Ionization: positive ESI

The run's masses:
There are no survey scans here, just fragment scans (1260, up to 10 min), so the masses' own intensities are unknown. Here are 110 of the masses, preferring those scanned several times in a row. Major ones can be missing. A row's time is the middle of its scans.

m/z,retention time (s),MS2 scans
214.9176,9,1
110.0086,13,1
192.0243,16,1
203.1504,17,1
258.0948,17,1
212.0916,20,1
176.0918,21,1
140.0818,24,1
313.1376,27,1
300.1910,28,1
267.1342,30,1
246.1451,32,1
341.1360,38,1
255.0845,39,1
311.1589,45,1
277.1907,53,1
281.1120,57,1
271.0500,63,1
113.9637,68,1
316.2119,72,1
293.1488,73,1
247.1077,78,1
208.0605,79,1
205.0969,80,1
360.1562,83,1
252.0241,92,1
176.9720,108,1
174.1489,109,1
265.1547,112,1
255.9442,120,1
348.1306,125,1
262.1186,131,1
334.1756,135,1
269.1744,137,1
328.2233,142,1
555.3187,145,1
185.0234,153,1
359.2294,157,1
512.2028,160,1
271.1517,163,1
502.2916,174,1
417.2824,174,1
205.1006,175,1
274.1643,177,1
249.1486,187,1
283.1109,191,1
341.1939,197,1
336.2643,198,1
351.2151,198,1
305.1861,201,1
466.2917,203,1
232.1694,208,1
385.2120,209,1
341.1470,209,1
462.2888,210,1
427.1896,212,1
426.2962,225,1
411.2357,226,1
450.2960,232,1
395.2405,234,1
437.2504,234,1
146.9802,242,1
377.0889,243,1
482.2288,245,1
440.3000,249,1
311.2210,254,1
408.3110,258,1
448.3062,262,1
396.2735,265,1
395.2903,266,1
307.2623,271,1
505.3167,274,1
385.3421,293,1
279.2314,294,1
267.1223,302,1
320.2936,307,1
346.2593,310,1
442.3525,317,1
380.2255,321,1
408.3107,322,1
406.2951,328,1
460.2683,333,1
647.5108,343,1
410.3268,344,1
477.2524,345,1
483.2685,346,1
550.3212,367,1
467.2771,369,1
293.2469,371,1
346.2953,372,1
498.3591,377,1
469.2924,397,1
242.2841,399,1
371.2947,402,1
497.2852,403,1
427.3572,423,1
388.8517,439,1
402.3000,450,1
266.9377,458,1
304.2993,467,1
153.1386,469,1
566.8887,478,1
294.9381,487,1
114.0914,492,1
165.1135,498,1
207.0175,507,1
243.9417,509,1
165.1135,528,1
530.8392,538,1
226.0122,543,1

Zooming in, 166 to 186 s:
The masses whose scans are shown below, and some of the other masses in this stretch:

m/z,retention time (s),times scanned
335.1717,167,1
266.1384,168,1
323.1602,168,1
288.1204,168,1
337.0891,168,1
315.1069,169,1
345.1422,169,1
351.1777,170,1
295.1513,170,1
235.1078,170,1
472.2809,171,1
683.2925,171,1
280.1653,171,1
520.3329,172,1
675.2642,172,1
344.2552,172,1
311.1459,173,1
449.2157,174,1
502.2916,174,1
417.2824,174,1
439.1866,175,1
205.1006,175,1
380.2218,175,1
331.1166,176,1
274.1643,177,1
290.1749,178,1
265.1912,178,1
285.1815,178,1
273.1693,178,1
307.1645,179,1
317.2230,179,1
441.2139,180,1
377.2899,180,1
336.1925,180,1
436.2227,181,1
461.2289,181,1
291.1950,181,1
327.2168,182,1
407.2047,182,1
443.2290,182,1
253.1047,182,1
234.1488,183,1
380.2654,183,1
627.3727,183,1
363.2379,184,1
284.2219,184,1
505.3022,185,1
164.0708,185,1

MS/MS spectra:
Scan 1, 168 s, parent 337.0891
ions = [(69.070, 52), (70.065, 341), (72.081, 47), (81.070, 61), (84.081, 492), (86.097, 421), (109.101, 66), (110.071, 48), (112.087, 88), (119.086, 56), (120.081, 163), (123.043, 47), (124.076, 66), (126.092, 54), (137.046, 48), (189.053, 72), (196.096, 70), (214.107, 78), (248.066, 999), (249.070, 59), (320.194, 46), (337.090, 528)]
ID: Low-mass fragments fit 126.092 C7H12NO+, 124.076 C7H10NO+, 120.081 C8H10N+, 119.086 C9H11+, 109.101 C8H13+, 86.097 C5H12N+, 84.081 C5H10N+, 81.070 C6H9+, 70.065 C4H8N+, 69.070 C5H9+. Possible markers: 120.081 (phenylalanine immonium), 86.097 (leucine or isoleucine immonium), 84.081 (lysine or pipecolate immonium). Formula: undetermined. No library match.

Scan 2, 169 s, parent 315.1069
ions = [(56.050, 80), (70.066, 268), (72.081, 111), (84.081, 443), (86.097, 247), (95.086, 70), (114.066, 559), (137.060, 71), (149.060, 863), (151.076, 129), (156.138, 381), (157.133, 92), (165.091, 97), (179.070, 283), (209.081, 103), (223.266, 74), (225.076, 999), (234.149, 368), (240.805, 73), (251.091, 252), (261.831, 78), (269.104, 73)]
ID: Mass differences fit CH2O2 + H2O to 251.091. Low-mass fragments fit 114.066 C4H8N3O+, 95.086 C7H11+, 86.097 C5H12N+, 84.081 C5H10N+, 72.081 C4H10N+, 70.066 C4H8N+, 56.050 C3H6N+. Possible markers: 86.097 (leucine or isoleucine immonium), 84.081 (lysine or pipecolate immonium), 70.066 (proline immonium). Formula: undetermined. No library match.

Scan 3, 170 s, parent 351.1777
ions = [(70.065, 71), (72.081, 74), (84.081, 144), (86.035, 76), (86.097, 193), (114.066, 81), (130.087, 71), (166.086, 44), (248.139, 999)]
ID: Ion formula probably C14H27N2O8+. This spectrum alone may not be enough to confirm it. Much of the strong signal is not assigned to this ion.

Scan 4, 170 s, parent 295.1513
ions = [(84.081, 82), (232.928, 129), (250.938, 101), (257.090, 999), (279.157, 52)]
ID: Ion formula probably C14H24NaO5+. Another ion of the same compound would help confirm this. Much of the strong signal is not assigned to this ion.

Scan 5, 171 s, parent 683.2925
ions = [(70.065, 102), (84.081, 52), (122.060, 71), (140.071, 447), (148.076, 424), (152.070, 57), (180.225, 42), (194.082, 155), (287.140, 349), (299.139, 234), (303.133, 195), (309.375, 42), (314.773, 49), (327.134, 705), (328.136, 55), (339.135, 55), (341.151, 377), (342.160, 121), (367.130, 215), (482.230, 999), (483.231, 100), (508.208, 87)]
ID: Low-mass fragments fit 122.060 C7H8NO+, 84.081 C5H10N+, 70.065 C4H8N+. Formula: undetermined. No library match.

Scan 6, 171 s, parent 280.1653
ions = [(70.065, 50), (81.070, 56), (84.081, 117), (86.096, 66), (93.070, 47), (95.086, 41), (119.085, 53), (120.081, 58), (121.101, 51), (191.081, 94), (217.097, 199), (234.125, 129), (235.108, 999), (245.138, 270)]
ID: Ion formula probably C14H22N3O3+. Estimated probability 0.66.
Assigned peaks: 70.065: C4H8N+ | 81.070: C6H9+ | 84.081: C5H10N+ | 86.096: C5H12N+ | 93.070: C7H9+ | 95.086: C7H11+ | 119.085: C9H11+ | 120.081: C8H10N+ | 121.101: C9H13+ | 191.081: C10H11N2O2+ loss of C4H11NO | 217.097: C12H13N2O2+ | 235.108: C12H15N2O3+ loss of C2H7N

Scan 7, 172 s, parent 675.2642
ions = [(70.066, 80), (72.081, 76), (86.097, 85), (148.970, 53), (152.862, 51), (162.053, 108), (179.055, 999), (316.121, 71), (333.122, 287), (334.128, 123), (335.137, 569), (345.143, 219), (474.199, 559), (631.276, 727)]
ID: Mass differences fit CO2 to 631.276. Low-mass fragments fit 86.097 C5H12N+, 72.081 C4H10N+, 70.066 C4H8N+. Formula: undetermined. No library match.

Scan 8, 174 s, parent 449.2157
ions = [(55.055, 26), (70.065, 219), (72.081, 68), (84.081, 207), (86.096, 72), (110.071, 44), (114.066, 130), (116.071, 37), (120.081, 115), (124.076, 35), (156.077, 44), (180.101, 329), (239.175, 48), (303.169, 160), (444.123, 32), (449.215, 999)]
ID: Low-mass fragments fit 156.077 C6H10N3O2+, 120.081 C8H10N+, 116.071 C5H10NO2+, 110.071 C5H8N3+, 86.096 C5H12N+, 84.081 C5H10N+, 72.081 C4H10N+, 70.065 C4H8N+, 55.055 C4H7+. Possible markers: 120.081 (phenylalanine immonium), 86.096 (leucine or isoleucine immonium), 84.081 (lysine or pipecolate immonium). Formula: undetermined. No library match.

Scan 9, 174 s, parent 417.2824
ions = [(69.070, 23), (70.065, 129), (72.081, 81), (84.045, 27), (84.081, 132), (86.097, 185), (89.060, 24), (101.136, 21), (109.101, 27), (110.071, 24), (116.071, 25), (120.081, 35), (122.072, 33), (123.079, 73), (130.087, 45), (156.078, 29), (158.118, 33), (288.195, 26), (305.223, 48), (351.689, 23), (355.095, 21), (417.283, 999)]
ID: Low-mass fragments fit 158.118 C8H16NO2+, 130.087 C6H12NO2+, 120.081 C8H10N+, 116.071 C5H10NO2+, 110.071 C5H8N3+, 109.101 C8H13+, 89.060 C4H9O2+, 86.097 C5H12N+, 84.081 C5H10N+, 84.045 C4H6NO+, 72.081 C4H10N+, 70.065 C4H8N+, 69.070 C5H9+. Possible markers: 120.081 (phenylalanine immonium), 86.097 (leucine or isoleucine immonium), 84.081 (lysine or pipecolate immonium). Tentative formulas, best first: C18H37N6O5+ 0.26. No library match.

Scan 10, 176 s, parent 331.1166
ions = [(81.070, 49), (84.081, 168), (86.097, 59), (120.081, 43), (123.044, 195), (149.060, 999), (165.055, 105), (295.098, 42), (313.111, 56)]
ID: Low-mass fragments fit 123.044 C7H7O2+, 86.097 C5H12N+, 84.081 C5H10N+. Possible markers: 84.081 (lysine or pipecolate immonium). Formula: undetermined. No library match.

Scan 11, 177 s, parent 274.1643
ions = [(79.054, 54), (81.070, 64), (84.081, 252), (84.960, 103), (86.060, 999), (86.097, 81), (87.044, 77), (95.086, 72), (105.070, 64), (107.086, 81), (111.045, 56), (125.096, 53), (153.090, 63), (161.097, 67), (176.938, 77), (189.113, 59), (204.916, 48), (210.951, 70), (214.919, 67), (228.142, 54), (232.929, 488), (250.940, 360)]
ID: Low-mass fragments fit 125.096 C8H13O+, 111.045 C6H7O2+, 107.086 C8H11+, 105.070 C8H9+, 95.086 C7H11+, 87.044 C4H7O2+, 86.097 C5H12N+, 86.060 C4H8NO+, 84.081 C5H10N+, 81.070 C6H9+, 79.054 C6H7+. Possible markers: 84.081 (lysine or pipecolate immonium). Formula: undetermined. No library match.

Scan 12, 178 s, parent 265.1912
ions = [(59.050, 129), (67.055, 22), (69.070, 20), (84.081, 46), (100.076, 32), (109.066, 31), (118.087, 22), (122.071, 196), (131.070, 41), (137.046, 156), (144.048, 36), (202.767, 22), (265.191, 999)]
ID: Ion formula probably C15H25N2O2+. This scan alone may not settle the call. Estimated probability 0.71.
Assigned peaks: 59.050: C3H7O+ | 67.055: C5H7+ | 69.070: C5H9+ | 84.081: C5H10N+ | 100.076: C5H10NO+ | 109.066: C7H9O+ | 118.087: C5H12NO2+ | 137.046: C7H7NO2+• | 265.191: C15H25N2O2+ (precursor)

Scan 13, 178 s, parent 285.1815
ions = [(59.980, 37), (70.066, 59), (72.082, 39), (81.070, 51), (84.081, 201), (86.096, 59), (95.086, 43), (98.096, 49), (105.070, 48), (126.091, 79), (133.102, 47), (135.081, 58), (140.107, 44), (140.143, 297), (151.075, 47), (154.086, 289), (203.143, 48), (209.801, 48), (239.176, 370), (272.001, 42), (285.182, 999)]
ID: Mass differences fit CH2O2 to 239.176. Tentative formulas, best first: C14H25N2O4+ 0.86. Top candidate: [M+H]+ of C14H24N2O4. Assuming C14H25N2O4+: fragment formulas: 239.176 C13H23N2O2+, 154.086 C8H12NO2+, 151.075 C9H11O2+, 140.143 C9H18N+, 140.107 C8H14NO+, 135.081 C9H11O+, 133.102 C10H13+, 126.091 C7H12NO+, 105.070 C8H9+, 98.096 C6H12N+, 95.086 C7H11+, 86.096 C5H12N+, 84.081 C5H10N+, 81.070 C6H9+, 72.082 C4H10N+, 70.066 C4H8N+. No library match.

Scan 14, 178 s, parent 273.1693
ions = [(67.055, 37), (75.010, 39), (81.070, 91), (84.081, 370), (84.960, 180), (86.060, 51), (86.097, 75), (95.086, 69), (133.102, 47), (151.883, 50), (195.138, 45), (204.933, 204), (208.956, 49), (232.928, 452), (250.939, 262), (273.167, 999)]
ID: Low-mass fragments fit 95.086 C7H11+, 86.097 C5H12N+, 86.060 C4H8NO+, 84.081 C5H10N+, 81.070 C6H9+, 67.055 C5H7+. Possible markers: 86.097 (leucine or isoleucine immonium), 84.081 (lysine or pipecolate immonium). Formula: undetermined. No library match.

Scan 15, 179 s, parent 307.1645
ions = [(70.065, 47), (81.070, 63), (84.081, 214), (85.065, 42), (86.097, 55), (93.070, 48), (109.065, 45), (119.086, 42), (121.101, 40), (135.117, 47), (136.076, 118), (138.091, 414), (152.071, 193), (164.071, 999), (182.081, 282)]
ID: Ion formula probably C16H23N2O4+. Estimated probability 0.72.
Assigned peaks: 70.065: C4H8N+ | 81.070: C6H9+ | 84.081: C5H10N+ | 85.065: C5H9O+ | 86.097: C5H12N+ | 93.070: C7H9+ | 109.065: C7H9O+ | 119.086: C9H11+ | 121.101: C9H13+ | 135.117: C10H15+ | 136.076: C8H10NO+ | 138.091: C8H12NO+ | 152.071: C8H10NO2+ | 164.071: C9H10NO2+ | 182.081: C9H12NO3+

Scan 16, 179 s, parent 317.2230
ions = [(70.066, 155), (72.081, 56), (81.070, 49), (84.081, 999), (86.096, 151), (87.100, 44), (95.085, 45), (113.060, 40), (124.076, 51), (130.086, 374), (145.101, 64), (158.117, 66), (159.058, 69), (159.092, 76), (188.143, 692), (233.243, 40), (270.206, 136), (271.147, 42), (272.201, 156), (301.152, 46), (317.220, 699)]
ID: Mass differences fit CH3NO to 272.201. Low-mass fragments fit 159.092 C10H11N2+, 145.101 C11H13+, 130.086 C6H12NO2+, 124.076 C7H10NO+, 86.096 C5H12N+, 84.081 C5H10N+, 72.081 C4H10N+, 70.066 C4H8N+. Possible markers: 86.096 (leucine or isoleucine immonium), 84.081 (lysine or pipecolate immonium), 70.066 (proline immonium). Tentative formulas, best first: C19H29N2O2+ 0.31. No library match.

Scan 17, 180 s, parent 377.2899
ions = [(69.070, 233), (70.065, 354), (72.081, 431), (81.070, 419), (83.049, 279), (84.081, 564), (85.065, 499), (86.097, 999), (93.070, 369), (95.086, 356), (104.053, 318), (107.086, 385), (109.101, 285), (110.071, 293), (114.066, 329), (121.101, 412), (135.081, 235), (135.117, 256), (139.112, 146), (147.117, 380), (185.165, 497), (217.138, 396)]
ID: Low-mass fragments fit 147.117 C11H15+, 139.112 C9H15O+, 135.117 C10H15+, 135.081 C9H11O+, 121.101 C9H13+, 114.066 C4H8N3O+, 110.071 C5H8N3+, 109.101 C8H13+, 107.086 C8H11+, 95.086 C7H11+, 93.070 C7H9+, 86.097 C5H12N+, 85.065 C5H9O+, 84.081 C5H10N+, 83.049 C5H7O+, 81.070 C6H9+, 72.081 C4H10N+, 70.065 C4H8N+, 69.070 C5H9+. Possible markers: 110.071 (histidine immonium), 86.097 (leucine or isoleucine immonium), 84.081 (lysine or pipecolate immonium). Formula: undetermined. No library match.

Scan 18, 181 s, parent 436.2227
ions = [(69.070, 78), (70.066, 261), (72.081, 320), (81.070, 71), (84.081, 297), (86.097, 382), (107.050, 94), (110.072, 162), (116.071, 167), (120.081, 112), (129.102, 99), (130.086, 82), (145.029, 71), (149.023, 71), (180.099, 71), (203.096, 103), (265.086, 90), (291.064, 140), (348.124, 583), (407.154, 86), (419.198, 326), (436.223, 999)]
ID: Ion C25H30N3O4+, likely [M+H]+ of C25H29N3O4; structure open. Estimated probability 0.85.
Candidates for C25H29N3O4 [M+H]+, with the chance of each: Cadabicine, O=C1C=Cc2ccc(O)c(c2)Oc2ccc(cc2)C=CC(=O)NCCCNCCCCN1, p=22% | O=C1C=Cc2ccc(cc2)Oc2cc(ccc2O)C=CC(=O)NCCCNCCCCN1 (in silico), p=6% | none of these, p=72%
Assigned peaks: 69.070: C5H9+ | 70.066: C4H8N+ | 72.081: C4H10N+ | 81.070: C6H9+ | 84.081: C5H10N+ | 86.097: C5H12N+ | 107.050: C7H7O+ | 110.072: C5H8N3+ | 116.071: C5H10NO2+ | 120.081: C8H10N+ | 129.102: C6H13N2O+ | 130.086: C6H12NO2+ | 145.029: C9H5O2+ | 265.086: C17H13O3+ | 348.124: C21H18NO4+ loss of C4H12N2 | 419.198: C25H27N2O4+ loss of NH3 | 436.223: C25H30N3O4+ (precursor)

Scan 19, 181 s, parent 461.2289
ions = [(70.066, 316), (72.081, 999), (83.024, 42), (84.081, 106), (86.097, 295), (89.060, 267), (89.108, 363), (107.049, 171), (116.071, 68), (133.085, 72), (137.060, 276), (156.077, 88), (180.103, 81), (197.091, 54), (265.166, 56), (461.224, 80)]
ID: Low-mass fragments fit 116.071 C5H10NO2+, 107.049 C7H7O+, 89.108 C4H13N2+, 89.060 C4H9O2+, 86.097 C5H12N+, 84.081 C5H10N+, 72.081 C4H10N+, 70.066 C4H8N+. Possible markers: 89.060 (polyethylene glycol unit), 86.097 (leucine or isoleucine immonium), 70.066 (proline immonium). Tentative formulas, best first: C24H33N2O7+ 0.43. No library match.

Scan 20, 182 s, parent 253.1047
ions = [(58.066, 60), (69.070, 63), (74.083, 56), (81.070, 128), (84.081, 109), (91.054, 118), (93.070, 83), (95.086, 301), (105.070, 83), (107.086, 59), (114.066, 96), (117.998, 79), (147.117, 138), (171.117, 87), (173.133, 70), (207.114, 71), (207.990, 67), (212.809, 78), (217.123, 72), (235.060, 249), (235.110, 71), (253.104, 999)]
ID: Low-mass fragments fit 114.066 C4H8N3O+, 107.086 C8H11+, 95.086 C7H11+, 93.070 C7H9+, 91.054 C7H7+, 84.081 C5H10N+, 81.070 C6H9+, 69.070 C5H9+, 58.066 C3H8N+. Possible markers: 91.054 (benzyl or tropylium), 84.081 (lysine or pipecolate immonium). Formula: undetermined. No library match.

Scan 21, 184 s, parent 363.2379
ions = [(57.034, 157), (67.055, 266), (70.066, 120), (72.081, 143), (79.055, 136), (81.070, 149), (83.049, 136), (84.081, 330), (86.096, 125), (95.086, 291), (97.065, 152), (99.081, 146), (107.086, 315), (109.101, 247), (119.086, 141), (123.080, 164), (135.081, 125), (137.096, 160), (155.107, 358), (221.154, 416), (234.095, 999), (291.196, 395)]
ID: Low-mass fragments fit 137.096 C9H13O+, 135.081 C9H11O+, 119.086 C9H11+, 109.101 C8H13+, 107.086 C8H11+, 99.081 C6H11O+, 95.086 C7H11+, 86.096 C5H12N+, 84.081 C5H10N+, 81.070 C6H9+, 79.055 C6H7+, 72.081 C4H10N+, 70.066 C4H8N+, 67.055 C5H7+, 57.034 C3H5O+. Possible markers: 84.081 (lysine or pipecolate immonium). Formula: undetermined. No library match.

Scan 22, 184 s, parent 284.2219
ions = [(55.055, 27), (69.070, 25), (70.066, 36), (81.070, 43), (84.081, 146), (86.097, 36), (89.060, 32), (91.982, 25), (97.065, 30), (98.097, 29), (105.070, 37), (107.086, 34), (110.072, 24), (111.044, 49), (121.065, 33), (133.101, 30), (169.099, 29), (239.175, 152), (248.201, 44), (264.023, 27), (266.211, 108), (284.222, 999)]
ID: Ion C16H30NO3+, likely [M+H]+ of C16H29NO3; structure open. Estimated probability 0.77.
Assigned peaks: 55.055: C4H7+ | 69.070: C5H9+ | 70.066: C4H8N+ | 81.070: C6H9+ | 84.081: C5H10N+ | 86.097: C5H12N+ | 97.065: C6H9O+ | 98.097: C6H12N+ | 105.070: C8H9+ | 107.086: C8H11+ | 111.044: C6H7O2+ | 121.065: C8H9O+ | 133.101: C10H13+ | 248.201: C16H26NO+ loss of 2 H2O | 266.211: C16H28NO2+ loss of H2O | 284.222: C16H30NO3+ (precursor)

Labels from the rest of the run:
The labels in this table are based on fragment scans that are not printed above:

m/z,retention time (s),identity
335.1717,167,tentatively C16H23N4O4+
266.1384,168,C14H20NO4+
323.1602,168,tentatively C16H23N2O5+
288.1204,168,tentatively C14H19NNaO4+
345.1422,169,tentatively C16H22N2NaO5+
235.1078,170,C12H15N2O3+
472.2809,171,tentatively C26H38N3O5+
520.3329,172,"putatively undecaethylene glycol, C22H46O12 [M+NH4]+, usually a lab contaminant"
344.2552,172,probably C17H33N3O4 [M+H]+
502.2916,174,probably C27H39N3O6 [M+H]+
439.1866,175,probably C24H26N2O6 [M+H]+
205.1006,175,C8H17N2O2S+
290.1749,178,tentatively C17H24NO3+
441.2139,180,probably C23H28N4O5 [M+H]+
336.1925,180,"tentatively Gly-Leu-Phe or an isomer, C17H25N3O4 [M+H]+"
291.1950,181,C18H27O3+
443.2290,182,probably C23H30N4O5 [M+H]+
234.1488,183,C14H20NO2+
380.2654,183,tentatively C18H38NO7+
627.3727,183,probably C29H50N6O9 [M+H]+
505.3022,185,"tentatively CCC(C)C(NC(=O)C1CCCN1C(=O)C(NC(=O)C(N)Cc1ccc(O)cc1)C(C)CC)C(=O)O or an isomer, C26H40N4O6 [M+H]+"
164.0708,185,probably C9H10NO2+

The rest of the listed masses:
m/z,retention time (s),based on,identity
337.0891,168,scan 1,not assigned
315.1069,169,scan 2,not assigned
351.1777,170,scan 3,tentatively C14H27N2O8+ (the spectrum may be mixed)
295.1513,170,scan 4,tentatively C14H24NaO5+ (the spectrum may be mixed)
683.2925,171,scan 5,not assigned
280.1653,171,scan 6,tentatively C14H22N3O3+
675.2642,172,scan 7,not assigned
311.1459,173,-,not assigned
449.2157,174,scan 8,not assigned
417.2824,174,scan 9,not assigned
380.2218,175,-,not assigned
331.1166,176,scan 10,not assigned
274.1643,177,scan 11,not assigned
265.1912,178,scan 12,tentatively C15H25N2O2+
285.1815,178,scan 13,not assigned
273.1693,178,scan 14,not assigned
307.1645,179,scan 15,tentatively C16H23N2O4+
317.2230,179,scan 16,not assigned
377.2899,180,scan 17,not assigned
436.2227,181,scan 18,probably C25H29N3O4 [M+H]+
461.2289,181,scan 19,not assigned
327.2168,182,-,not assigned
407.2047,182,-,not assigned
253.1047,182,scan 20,not assigned
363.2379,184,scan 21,not assigned
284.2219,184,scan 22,probably C16H29NO3 [M+H]+